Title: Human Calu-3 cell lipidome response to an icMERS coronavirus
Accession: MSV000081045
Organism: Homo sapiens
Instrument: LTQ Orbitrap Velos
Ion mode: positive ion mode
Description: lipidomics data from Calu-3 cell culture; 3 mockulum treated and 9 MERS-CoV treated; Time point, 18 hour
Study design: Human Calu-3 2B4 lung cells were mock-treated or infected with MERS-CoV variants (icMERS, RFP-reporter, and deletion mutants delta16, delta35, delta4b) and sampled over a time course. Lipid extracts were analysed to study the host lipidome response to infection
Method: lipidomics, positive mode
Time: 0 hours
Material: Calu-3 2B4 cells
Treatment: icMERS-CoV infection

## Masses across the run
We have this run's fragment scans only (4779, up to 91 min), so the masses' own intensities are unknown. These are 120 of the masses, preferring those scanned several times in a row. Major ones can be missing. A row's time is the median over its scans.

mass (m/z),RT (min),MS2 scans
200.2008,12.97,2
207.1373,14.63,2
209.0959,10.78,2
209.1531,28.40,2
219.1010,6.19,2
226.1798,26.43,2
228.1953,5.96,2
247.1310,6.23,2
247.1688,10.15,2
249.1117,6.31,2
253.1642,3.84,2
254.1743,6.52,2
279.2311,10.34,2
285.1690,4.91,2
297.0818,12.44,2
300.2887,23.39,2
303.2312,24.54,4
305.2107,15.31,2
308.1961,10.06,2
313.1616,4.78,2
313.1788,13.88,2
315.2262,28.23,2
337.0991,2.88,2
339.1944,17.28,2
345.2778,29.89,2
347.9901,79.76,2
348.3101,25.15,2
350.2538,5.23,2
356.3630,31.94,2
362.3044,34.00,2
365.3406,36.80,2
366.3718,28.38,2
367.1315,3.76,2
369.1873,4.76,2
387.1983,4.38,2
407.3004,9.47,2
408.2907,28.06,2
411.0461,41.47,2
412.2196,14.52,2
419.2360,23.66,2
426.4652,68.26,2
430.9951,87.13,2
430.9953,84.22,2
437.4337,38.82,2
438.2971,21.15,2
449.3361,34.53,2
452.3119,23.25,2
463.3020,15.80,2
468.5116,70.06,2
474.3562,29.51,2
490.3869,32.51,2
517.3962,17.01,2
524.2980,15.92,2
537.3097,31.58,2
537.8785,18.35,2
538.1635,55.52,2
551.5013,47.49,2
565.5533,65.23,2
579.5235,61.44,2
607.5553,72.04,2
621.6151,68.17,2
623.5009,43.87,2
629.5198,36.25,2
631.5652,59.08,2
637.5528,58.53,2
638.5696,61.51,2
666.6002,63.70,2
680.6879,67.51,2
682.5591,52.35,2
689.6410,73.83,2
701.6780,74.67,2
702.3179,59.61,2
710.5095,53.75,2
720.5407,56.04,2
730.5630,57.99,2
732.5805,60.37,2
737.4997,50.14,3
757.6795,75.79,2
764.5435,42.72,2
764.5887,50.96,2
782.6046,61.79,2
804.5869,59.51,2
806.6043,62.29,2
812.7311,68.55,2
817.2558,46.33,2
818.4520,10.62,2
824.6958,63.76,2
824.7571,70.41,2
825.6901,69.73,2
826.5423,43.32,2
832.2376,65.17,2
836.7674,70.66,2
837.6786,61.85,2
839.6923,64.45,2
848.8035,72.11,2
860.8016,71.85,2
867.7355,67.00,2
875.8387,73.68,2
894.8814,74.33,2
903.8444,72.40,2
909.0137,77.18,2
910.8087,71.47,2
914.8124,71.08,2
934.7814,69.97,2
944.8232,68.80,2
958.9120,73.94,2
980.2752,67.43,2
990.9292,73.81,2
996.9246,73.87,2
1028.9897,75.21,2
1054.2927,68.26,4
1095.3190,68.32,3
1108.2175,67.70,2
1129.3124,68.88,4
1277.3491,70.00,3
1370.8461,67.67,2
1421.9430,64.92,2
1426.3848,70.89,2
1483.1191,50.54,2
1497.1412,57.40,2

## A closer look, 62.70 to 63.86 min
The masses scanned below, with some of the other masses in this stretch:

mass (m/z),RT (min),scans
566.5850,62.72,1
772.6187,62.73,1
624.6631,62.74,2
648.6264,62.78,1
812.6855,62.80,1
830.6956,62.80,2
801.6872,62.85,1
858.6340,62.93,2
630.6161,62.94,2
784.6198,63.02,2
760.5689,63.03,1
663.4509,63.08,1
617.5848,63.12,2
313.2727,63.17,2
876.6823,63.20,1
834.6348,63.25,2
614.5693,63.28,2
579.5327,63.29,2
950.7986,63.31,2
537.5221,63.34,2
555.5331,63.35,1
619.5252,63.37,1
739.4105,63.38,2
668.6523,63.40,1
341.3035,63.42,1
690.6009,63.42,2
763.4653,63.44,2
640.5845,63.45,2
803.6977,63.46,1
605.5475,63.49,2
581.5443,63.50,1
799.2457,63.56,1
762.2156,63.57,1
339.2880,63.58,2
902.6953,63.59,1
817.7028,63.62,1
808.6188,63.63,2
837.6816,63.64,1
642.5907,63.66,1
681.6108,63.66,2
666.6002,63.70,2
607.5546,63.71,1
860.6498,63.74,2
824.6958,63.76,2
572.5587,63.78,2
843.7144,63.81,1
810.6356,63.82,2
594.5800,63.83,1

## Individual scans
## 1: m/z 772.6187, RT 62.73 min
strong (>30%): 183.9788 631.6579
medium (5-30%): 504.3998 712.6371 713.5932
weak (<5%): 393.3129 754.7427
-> Tentative composition C44H87NO7P+. Class: Glycerophospholipids. A better scan would help confirm this.

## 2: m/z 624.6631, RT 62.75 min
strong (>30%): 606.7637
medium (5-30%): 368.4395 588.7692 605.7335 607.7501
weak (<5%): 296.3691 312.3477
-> Composition C41H86NO2+; not identified further. A better scan would help confirm this.

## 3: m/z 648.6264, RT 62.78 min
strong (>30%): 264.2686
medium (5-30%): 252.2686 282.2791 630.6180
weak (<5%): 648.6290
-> ceramide; Cer 18:1;O2/24:1; C42H81NO3; [M+H]+.
Peaks: m/z 252.2686 C17H34N+; m/z 264.2686 C18H34N+; m/z 282.2791 C18H36NO+; m/z 630.6180 C42H80NO2+ (loss of H2O); m/z 648.6290 C42H82NO3+ precursor

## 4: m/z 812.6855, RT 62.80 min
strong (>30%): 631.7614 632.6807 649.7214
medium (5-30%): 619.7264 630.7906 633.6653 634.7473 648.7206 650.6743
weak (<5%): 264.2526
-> Tentative composition C48H95NO6P+. Another ion of the same compound would help confirm this.

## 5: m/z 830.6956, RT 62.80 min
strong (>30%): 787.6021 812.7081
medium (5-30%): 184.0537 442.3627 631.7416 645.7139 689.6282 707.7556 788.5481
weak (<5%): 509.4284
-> Composition C48H97NO7P+; not identified further. A better scan would help confirm this. Much of the strong signal is not assigned to this ion.

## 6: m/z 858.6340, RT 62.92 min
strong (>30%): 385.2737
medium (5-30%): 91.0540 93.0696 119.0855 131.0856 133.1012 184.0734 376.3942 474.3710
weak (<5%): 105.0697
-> Composition C51H89NO7P+; not identified further. Class: Glycerophospholipids.
Peaks: m/z 91.0540 C7H7+; m/z 93.0696 C7H9+; m/z 105.0697 C8H9+; m/z 119.0855 C9H11+; m/z 131.0856 C10H11+; m/z 133.1012 C10H13+; m/z 184.0734 C5H15NO4P+; m/z 376.3942 C26H50N+; m/z 385.2737 C25H37O3+

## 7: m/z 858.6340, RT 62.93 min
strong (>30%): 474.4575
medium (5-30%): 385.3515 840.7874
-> Composition C51H89NO7P+; not identified further. Class: Glycerophospholipids. A better scan would help confirm this.

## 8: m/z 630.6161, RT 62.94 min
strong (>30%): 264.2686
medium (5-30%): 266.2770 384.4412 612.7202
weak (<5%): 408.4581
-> Level 3: Cer 18:1;O2/24:1 | C42H81NO3 | [M+H-H2O]+.
Peaks: m/z 264.2686 C18H34N+

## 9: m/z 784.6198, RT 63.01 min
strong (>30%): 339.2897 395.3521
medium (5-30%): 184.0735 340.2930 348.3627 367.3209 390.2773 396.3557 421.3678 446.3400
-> [M+H]+ of PE O-40:3, C45H86NO7P.
Peaks: m/z 184.0735 C5H15NO4P+; m/z 339.2897 C21H39O3+; m/z 348.3627 C24H46N+; m/z 367.3209 C23H43O3+; m/z 395.3521 C25H47O3+; m/z 421.3678 C27H49O3+; m/z 446.3400 C24H49NO4P+

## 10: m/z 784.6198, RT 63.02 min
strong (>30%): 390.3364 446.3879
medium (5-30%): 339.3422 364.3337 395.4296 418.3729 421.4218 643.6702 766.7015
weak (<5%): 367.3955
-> [M+H]+ of PE O-40:3, C45H86NO7P. A better scan would help confirm this.
Peaks: m/z 390.3364 C25H44NO2+

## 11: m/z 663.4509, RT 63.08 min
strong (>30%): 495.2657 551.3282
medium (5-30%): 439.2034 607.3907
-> [M+H]+ of C42H63O4P; probably Tris(2,4-di-tert-butylphenyl)phosphate, CC(C)(C)c1ccc(OP(=O)(Oc2ccc(C(C)(C)C)cc2C(C)(C)C)Oc2ccc(C(C)(C)C)cc2C(C)(C)C)c(C(C)(C)C)c1 or a near isomer. Class: Organic phosphoric acids and derivatives.
Candidates for C42H63O4P [M+H]+, with the chance of each: 40% Tris(2,4-di-tert-butylphenyl)phosphate, CC(C)(C)c1ccc(OP(=O)(Oc2ccc(C(C)(C)C)cc2C(C)(C)C)Oc2ccc(C(C)(C)C)cc2C(C)(C)C)c(C(C)(C)C)c1; 4% tris(3,5-ditert-butylphenyl) phosphate, CC(C)(C)c1cc(OP(=O)(Oc2cc(C(C)(C)C)cc(C(C)(C)C)c2)Oc2cc(C(C)(C)C)cc(C(C)(C)C)c2)cc(C(C)(C)C)c1; 56% other
Peaks: m/z 439.2034 C26H32O4P+; m/z 495.2657 C30H40O4P+; m/z 551.3282 C34H48O4P+; m/z 607.3907 C38H56O4P+ (loss of C4H8)

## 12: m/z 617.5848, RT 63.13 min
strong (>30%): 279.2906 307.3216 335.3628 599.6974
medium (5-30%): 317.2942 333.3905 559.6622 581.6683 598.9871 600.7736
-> Tentative composition C41H77O3+. A better scan would help confirm this. Much of the strong signal is not assigned to this ion.

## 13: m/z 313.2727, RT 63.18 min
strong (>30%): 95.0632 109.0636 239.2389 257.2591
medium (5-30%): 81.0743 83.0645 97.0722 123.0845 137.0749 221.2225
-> Tentative composition C19H37O3+. A better scan would help confirm this. Much of the strong signal is not assigned to this ion.

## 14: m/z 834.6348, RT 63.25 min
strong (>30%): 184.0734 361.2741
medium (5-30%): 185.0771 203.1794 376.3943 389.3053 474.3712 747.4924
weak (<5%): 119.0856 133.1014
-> Tentative composition C49H89NO7P+.
Peaks: m/z 119.0856 C9H11+; m/z 133.1014 C10H13+; m/z 184.0734 C5H15NO4P+; m/z 203.1794 C15H23+; m/z 361.2741 C23H37O3+; m/z 376.3943 C26H50N+; m/z 389.3053 C25H41O3+; m/z 474.3712 C26H53NO4P+

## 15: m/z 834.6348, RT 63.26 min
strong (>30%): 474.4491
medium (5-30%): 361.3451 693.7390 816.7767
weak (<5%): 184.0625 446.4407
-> Tentative composition C49H89NO7P+. A better scan would help confirm this.

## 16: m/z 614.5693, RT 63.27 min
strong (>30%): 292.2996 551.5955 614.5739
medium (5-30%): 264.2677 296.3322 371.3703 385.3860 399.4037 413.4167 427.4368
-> Composition C37H76NO5+; not identified further. A better scan would help confirm this.

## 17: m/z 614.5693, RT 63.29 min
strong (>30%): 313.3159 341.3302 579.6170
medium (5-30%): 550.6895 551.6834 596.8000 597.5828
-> Tentative composition C37H76NO5+. A better scan would help confirm this. Much of the strong signal is not assigned to this ion.

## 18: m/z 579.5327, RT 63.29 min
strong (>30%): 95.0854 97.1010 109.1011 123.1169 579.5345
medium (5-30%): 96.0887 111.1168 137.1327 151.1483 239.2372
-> Tentative composition C37H71O4+.
Peaks: m/z 95.0854 C7H11+; m/z 97.1010 C7H13+; m/z 109.1011 C8H13+; m/z 111.1168 C8H15+; m/z 123.1169 C9H15+; m/z 137.1327 C10H17+; m/z 151.1483 C11H19+; m/z 239.2372 C16H31O+; m/z 579.5345 C37H71O4+ precursor

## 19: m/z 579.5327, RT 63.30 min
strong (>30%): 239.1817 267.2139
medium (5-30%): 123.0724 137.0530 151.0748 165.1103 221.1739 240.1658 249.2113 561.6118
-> Composition C37H71O4+; not identified further. A better scan would help confirm this.

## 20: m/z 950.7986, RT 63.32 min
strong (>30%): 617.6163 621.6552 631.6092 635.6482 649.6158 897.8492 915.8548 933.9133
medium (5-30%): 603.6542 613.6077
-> Composition C57H108NO9+; not identified further. A better scan would help confirm this.

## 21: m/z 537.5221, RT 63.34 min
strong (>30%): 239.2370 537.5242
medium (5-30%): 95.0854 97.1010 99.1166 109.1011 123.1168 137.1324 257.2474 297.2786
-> Tentative composition C35H69O3+. Another ion of the same compound would help confirm this.
Peaks: m/z 95.0854 C7H11+; m/z 97.1010 C7H13+; m/z 99.1166 C7H15+; m/z 109.1011 C8H13+; m/z 123.1168 C9H15+; m/z 137.1324 C10H17+; m/z 239.2370 C16H31O+; m/z 257.2474 C16H33O2+; m/z 297.2786 C19H37O2+; m/z 537.5242 C35H69O3+ precursor

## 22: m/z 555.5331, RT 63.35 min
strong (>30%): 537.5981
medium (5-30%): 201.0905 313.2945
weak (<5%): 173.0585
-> Tentative composition C35H71O4+. A better scan would help confirm this. Much of the strong signal is not assigned to this ion.

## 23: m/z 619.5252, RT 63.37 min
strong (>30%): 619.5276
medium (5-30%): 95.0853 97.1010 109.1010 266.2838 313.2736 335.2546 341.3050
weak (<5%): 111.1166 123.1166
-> Likely formula C37H72O5 ([M+Na]+, ion C37H72NaO5+). Class: Glycerolipids.
Peaks: m/z 95.0853 C7H11+; m/z 97.1010 C7H13+; m/z 109.1010 C8H13+; m/z 111.1166 C8H15+; m/z 123.1166 C9H15+; m/z 313.2736 C19H37O3+; m/z 335.2546 C19H36NaO3+; m/z 341.3050 C21H41O3+; m/z 619.5276 C37H72NaO5+ precursor

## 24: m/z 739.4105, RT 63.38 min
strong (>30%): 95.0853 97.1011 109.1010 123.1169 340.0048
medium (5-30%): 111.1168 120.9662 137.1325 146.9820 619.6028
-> Low-mass fragments fit 137.1325 C10H17+, 123.1169 C9H15+, 111.1168 C8H15+, 109.1010 C8H13+, 97.1011 C7H13+, 95.0853 C7H11+. No formula scored well. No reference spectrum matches.

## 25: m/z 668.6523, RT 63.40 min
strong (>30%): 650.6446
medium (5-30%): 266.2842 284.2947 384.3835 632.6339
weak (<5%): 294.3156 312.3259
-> Likely formula C42H85NO4 ([M+H]+, ion C42H86NO4+). Class: Sphingolipids.
Peaks: m/z 266.2842 C18H36N+; m/z 284.2947 C18H38NO+; m/z 312.3259 C20H42NO+; m/z 384.3835 C24H50NO2+; m/z 632.6339 C42H82NO2+ (loss of 2 H2O); m/z 650.6446 C42H84NO3+ (loss of H2O)

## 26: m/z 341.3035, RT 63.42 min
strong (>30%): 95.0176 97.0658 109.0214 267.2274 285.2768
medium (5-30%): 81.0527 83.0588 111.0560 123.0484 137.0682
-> Composition C21H41O3+; not identified further. A better scan would help confirm this.

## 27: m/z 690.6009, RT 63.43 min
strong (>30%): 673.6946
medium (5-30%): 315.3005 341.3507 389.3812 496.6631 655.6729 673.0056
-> Composition C43H80NO5+; not identified further. A better scan would help confirm this. Much of the strong signal is not assigned to this ion.

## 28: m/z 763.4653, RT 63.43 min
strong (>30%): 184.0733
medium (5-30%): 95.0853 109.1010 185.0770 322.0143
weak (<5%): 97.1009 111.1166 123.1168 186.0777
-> Low-mass fragments fit 109.1010 C8H13+, 95.0853 C7H11+. No formula scored well. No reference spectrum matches.

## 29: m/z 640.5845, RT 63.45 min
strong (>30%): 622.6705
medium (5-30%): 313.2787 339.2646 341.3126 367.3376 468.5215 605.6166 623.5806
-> Likely inorganic or metal-containing ion.

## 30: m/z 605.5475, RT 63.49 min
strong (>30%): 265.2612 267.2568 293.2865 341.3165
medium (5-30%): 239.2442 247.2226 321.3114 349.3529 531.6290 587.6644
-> Composition C39H73O4+; not identified further. A better scan would help confirm this.

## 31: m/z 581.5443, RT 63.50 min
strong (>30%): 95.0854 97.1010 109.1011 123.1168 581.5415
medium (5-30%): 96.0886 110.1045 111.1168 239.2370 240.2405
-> Likely inorganic or metal-containing ion. A better scan would help confirm this.

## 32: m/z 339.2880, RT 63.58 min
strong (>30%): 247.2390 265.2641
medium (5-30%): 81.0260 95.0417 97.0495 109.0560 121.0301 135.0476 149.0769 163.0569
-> Composition C21H39O3+; not identified further. A better scan would help confirm this. Much of the strong signal is not assigned to this ion.

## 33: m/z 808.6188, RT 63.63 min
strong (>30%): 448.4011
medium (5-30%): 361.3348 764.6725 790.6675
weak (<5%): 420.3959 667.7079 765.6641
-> Composition C47H87NO7P+; not identified further. A better scan would help confirm this.

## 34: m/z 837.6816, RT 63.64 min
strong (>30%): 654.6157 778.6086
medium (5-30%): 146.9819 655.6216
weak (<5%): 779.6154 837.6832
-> Likely formula C47H95N2O6P ([M+Na]+, ion C47H95N2NaO6P+). Class: Sphingolipids.
Peaks: m/z 146.9819 C2H5NaO4P+; m/z 778.6086 C44H86NNaO6P+ (loss of C3H9N); m/z 837.6832 C47H95N2NaO6P+ precursor

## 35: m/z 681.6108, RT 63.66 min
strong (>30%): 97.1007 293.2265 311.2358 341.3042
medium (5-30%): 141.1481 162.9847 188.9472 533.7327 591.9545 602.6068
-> Tentative composition C41H81N2O5+. Another ion of the same compound would help confirm this.

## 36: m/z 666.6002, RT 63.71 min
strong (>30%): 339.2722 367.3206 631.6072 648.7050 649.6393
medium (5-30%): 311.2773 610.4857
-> Tentative composition C41H80NO5+. Much of the strong signal is not assigned to this ion.

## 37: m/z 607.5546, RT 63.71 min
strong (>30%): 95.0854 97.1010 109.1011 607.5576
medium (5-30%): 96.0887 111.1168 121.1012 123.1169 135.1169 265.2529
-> Low-mass fragments fit 135.1169 C10H15+, 123.1169 C9H15+, 121.1012 C9H13+, 111.1168 C8H15+, 109.1011 C8H13+, 97.1010 C7H13+, 95.0854 C7H11+. Formula candidates: C41H71N2O+ 0.09. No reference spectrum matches.

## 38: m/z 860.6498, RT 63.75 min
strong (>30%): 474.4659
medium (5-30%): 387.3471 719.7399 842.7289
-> Composition C51H91NO7P+; not identified further. A better scan would help confirm this.
Peaks: m/z 387.3471 C23H47O4+; m/z 474.4659 C32H60NO+

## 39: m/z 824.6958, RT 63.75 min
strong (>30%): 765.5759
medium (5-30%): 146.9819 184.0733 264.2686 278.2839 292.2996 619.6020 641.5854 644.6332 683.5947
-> Tentative composition C49H94NO8+.

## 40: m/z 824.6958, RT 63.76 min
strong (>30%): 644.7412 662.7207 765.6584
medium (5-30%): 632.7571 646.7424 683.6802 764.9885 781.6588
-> Tentative composition C49H94NO8+. A better scan would help confirm this.
Peaks: m/z 662.7207 C45H92NO+; m/z 765.6584 C47H89O7+ (loss of C2H5NO); m/z 781.6588 C47H89O8+ (loss of C2H5N)

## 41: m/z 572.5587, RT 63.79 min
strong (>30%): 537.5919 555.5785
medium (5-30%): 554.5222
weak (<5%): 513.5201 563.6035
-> Likely inorganic or metal-containing ion.

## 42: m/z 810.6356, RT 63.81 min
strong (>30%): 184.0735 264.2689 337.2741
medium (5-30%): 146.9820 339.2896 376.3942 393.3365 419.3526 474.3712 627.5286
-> Tentative composition C47H89NO7P+.
Peaks: m/z 184.0735 C5H15NO4P+; m/z 264.2689 C18H34N+; m/z 337.2741 C21H37O3+; m/z 339.2896 C21H39O3+; m/z 376.3942 C26H50N+; m/z 393.3365 C25H45O3+; m/z 419.3526 C27H47O3+; m/z 474.3712 C26H53NO4P+

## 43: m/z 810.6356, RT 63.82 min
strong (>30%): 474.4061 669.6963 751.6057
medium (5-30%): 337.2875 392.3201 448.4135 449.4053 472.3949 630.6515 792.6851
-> Tentatively the lipid PE 42:2 (C47H90NO8P, [M+H-H2O]+).

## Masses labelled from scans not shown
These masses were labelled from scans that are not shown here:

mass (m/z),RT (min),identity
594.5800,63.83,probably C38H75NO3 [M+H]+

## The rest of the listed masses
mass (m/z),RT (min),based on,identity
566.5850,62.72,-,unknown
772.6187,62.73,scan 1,tentatively C44H87NO7P+
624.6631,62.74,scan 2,probably C41H86NO2+
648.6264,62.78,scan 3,"Cer 18:1;O2/24:1, C42H81NO3 [M+H]+"
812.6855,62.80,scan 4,tentatively C48H95NO6P+
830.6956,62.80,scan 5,probably C48H97NO7P+ (the spectrum may be mixed)
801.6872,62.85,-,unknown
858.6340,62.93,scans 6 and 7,C51H89NO7P+
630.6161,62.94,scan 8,"Cer 18:1;O2/24:1, C42H81NO3 [M+H-H2O]+"
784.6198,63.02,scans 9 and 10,"PE O-40:3, C45H86NO7P [M+H]+"
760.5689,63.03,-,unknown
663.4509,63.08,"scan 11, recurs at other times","likely Tris(2,4-di-tert-butylphenyl)phosphate or an isomer, C42H63O4P [M+H]+, usually a lab contaminant (perhaps background, or a peak's tail)"
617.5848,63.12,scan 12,tentatively C41H77O3+ (the spectrum may be mixed)
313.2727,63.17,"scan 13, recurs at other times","tentatively C19H37O3+ (the spectrum may be mixed) (perhaps background, or a peak's tail)"
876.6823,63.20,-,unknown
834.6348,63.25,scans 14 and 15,tentatively C49H89NO7P+
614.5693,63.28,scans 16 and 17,probably C37H76NO5+
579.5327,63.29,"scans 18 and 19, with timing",probably [M+H-H2O]+ of the molecule that gives 619.5252 (C37H72O5)
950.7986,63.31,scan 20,probably C57H108NO9+
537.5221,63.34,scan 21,tentatively C35H69O3+
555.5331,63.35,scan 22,tentatively C35H71O4+ (the spectrum may be mixed)
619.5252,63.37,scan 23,probably C37H72O5 [M+Na]+
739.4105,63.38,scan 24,unknown
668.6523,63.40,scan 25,probably C42H85NO4 [M+H]+
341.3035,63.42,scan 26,probably C21H41O3+
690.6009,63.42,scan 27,probably C43H80NO5+ (the spectrum may be mixed)
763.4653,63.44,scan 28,unknown
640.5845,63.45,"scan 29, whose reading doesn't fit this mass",unknown
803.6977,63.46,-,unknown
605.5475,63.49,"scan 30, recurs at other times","probably C39H73O4+ (perhaps background, or a peak's tail)"
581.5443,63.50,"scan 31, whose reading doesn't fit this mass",unknown
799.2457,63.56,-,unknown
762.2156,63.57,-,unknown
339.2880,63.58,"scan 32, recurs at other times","probably C21H39O3+ (the spectrum may be mixed) (perhaps background, or a peak's tail)"
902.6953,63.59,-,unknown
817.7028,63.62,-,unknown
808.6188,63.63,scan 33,probably C47H87NO7P+
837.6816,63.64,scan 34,probably C47H95N2O6P [M+Na]+
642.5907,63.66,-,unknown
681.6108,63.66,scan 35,tentatively C41H81N2O5+
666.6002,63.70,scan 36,tentatively C41H80NO5+ (the spectrum may be mixed)
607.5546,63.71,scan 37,unknown
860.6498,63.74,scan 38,probably C51H91NO7P+
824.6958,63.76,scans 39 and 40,tentatively C49H94NO8+
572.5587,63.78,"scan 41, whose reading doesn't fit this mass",unknown
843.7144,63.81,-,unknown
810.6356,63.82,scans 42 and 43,"tentatively PE 42:2, C47H90NO8P [M+H-H2O]+"

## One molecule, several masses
- At 63.37 min, 2 masses probably come from one molecule, C37H72O5: 619.5252 [M+Na]+ and 579.5327 [M+H-H2O]+.